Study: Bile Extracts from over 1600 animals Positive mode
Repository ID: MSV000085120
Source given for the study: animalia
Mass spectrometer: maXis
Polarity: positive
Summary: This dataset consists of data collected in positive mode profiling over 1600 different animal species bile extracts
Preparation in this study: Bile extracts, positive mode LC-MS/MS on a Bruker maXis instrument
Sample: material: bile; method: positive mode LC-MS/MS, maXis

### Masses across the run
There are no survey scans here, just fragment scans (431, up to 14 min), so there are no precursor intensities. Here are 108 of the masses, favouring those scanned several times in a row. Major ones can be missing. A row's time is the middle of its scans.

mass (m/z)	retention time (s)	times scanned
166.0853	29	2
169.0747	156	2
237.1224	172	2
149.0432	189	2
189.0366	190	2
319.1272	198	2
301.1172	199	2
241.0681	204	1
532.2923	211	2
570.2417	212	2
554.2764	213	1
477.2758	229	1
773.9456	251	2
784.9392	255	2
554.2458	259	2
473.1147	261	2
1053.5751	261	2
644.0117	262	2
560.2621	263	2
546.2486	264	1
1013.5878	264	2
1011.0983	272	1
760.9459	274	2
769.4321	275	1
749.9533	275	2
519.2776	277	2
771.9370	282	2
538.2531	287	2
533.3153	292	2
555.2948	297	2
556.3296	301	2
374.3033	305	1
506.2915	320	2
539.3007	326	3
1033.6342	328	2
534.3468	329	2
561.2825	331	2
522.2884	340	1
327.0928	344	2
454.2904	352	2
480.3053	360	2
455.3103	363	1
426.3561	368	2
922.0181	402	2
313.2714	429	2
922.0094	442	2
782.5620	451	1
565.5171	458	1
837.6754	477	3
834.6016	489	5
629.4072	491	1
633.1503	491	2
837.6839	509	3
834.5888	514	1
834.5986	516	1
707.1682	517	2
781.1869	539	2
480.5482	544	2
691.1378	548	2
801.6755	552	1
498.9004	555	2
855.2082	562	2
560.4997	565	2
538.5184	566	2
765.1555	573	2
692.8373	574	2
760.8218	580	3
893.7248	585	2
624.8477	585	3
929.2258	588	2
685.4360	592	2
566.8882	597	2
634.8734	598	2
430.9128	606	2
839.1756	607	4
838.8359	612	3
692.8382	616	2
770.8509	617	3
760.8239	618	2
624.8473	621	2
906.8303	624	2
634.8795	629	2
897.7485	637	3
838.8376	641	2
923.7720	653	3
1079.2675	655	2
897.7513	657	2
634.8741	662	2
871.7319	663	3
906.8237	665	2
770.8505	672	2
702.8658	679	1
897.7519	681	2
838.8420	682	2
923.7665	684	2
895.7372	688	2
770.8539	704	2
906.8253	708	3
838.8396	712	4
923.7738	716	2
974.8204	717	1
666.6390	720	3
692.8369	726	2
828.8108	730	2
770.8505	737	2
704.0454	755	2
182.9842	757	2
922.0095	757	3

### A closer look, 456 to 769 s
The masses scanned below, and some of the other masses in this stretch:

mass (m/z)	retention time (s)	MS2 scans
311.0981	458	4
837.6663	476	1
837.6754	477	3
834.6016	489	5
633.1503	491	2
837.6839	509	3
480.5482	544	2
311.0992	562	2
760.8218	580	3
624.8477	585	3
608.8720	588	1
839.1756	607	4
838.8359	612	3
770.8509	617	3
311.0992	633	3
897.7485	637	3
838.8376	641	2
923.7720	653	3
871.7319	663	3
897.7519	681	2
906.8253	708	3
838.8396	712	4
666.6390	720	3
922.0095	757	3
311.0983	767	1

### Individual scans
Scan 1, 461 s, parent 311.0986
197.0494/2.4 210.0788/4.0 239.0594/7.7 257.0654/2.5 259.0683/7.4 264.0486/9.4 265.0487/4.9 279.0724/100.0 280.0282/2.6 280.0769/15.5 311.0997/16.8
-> [M+H]+ of C15H13F3N2O2; best candidate, uncertain: COC(=O)c1cccnc1Nc1cccc(C(F)(F)F)c1C.
Peak formulas, by exact mass: 265.0487 C14H8F3O2+ | 279.0724 C14H10F3N2O+ | 311.0997 precursor
Candidates for C15H13F3N2O2 [M+H]+, with the chance of each: COC(=O)c1cccnc1Nc1cccc(C(F)(F)F)c1C (70%) | none of these (30%)

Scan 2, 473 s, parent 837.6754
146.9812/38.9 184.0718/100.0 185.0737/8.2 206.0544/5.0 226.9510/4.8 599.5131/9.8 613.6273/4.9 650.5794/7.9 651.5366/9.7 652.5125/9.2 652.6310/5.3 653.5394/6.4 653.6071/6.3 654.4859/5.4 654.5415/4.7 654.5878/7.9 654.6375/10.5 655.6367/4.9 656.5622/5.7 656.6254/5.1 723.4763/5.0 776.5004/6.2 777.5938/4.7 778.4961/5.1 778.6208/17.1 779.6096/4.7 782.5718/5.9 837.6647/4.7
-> Tentative composition C47H95N2NaO6P+. A better scan would help confirm this.
Peak formulas, by exact mass: 146.9812 C2H5NaO4P+ | 206.0544 C5H14NNaO4P+ | 652.6310 C43H83NNaO+ | 654.4859 C35H70NNaO6P+ | 654.5878 C38H82NNaO3P+

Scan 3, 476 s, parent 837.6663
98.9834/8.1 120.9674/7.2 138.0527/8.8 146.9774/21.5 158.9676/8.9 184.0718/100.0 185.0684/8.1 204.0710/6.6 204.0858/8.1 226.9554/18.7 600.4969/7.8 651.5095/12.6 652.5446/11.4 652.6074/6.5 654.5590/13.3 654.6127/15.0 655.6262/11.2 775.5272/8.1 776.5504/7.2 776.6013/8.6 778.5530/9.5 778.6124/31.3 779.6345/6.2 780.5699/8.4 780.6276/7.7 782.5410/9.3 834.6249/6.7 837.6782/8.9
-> Tentative composition C47H93N2NaO6P+. What was isolated is the M+2 isotope of that ion.

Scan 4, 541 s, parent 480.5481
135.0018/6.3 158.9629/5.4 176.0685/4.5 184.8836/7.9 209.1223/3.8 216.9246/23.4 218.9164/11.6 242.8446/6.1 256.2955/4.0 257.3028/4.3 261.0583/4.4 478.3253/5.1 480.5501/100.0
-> Tentative composition C33H70N+. A better scan would help confirm this.

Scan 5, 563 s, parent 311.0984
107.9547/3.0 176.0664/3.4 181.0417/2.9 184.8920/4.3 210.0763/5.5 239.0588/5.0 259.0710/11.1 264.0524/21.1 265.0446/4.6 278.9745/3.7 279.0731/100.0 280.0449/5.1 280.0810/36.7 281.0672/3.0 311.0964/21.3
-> [M+H]+ of C15H13F3N2O2; best candidate, uncertain: COC(=O)c1cccnc1Nc1cccc(C(F)(F)F)c1C.
Peak formulas, by exact mass: 265.0446 C14H8F3O2+ | 279.0731 C14H10F3N2O+ | 280.0810 C14H11F3N2O+• | 311.0964 precursor
Candidates for C15H13F3N2O2 [M+H]+, with the chance of each: COC(=O)c1cccnc1Nc1cccc(C(F)(F)F)c1C (69%) | none of these (31%)

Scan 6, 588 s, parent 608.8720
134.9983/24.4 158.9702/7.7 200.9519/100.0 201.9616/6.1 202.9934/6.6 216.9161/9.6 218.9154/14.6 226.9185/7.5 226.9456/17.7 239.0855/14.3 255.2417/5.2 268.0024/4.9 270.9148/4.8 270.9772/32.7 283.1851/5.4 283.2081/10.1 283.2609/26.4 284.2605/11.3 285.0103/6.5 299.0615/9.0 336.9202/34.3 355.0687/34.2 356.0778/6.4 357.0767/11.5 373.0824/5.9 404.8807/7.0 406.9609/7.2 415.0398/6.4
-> Reads as inorganic or metal-containing ion. A better scan would help confirm this.

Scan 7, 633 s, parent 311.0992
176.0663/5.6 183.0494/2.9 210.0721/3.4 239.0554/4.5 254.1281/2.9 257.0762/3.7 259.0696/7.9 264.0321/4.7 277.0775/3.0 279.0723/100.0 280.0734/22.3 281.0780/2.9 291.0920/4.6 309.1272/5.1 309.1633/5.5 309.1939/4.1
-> [M+H]+ of C15H13F3N2O2; best candidate, uncertain: COC(=O)c1cccnc1Nc1cccc(C(F)(F)F)c1C.
Peak formulas, by exact mass: 259.0696 C11H10F3N2O2+ | 279.0723 C14H10F3N2O+ | 291.0920 C15H13F2N2O2+
Candidates for C15H13F3N2O2 [M+H]+, with the chance of each: COC(=O)c1cccnc1Nc1cccc(C(F)(F)F)c1C (67%) | none of these (33%)

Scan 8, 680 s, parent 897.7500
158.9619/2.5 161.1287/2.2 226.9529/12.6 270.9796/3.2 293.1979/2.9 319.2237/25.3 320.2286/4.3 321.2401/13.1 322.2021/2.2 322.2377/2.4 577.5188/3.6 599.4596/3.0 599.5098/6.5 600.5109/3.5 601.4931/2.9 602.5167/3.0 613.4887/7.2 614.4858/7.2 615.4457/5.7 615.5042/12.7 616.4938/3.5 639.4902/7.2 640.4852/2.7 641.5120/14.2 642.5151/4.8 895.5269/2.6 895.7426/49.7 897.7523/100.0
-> Tentative composition C55H102NaO7+. A better scan would help confirm this.

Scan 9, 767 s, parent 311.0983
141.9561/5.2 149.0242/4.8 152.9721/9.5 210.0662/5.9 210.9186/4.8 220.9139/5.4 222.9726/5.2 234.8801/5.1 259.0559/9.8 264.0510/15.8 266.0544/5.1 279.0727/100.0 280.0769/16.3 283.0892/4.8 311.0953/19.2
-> Tentative composition C15H14F3N2O2+. A better scan would help confirm this.
Peak formulas, by exact mass: 264.0510 C13H7F3N2O+• | 279.0727 C14H10F3N2O+
Candidates for C15H13F3N2O2 [M+H]+, with the chance of each: COC(=O)c1cccnc1Nc1cccc(C(F)(F)F)c1C (42%) | none of these (58%)

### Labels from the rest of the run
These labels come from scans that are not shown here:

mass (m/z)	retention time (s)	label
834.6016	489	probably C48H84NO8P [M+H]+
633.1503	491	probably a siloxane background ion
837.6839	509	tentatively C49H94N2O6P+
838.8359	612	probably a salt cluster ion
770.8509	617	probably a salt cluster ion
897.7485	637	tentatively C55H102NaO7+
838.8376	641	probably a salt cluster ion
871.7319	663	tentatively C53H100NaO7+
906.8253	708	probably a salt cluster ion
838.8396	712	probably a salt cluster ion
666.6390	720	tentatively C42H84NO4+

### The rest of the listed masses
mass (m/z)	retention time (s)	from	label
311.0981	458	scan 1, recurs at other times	tentatively COC(=O)c1cccnc1Nc1cccc(C(F)(F)F)c1C, C15H13F3N2O2 [M+H]+ (perhaps background, or a peak's tail)
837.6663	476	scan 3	perhaps an isotope peak of C47H93N2NaO6P+
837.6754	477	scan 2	tentatively C47H95N2NaO6P+
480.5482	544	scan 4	tentatively C33H70N+
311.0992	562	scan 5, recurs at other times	tentatively COC(=O)c1cccnc1Nc1cccc(C(F)(F)F)c1C, C15H13F3N2O2 [M+H]+ (perhaps background, or a peak's tail)
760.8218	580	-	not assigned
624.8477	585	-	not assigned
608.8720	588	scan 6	probably an inorganic or metal-containing ion
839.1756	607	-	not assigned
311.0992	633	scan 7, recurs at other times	tentatively COC(=O)c1cccnc1Nc1cccc(C(F)(F)F)c1C, C15H13F3N2O2 [M+H]+ (perhaps background, or a peak's tail)
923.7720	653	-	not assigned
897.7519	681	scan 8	tentatively C55H102NaO7+
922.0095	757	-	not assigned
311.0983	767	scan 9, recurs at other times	tentatively C15H14F3N2O2+ (perhaps background, or a peak's tail)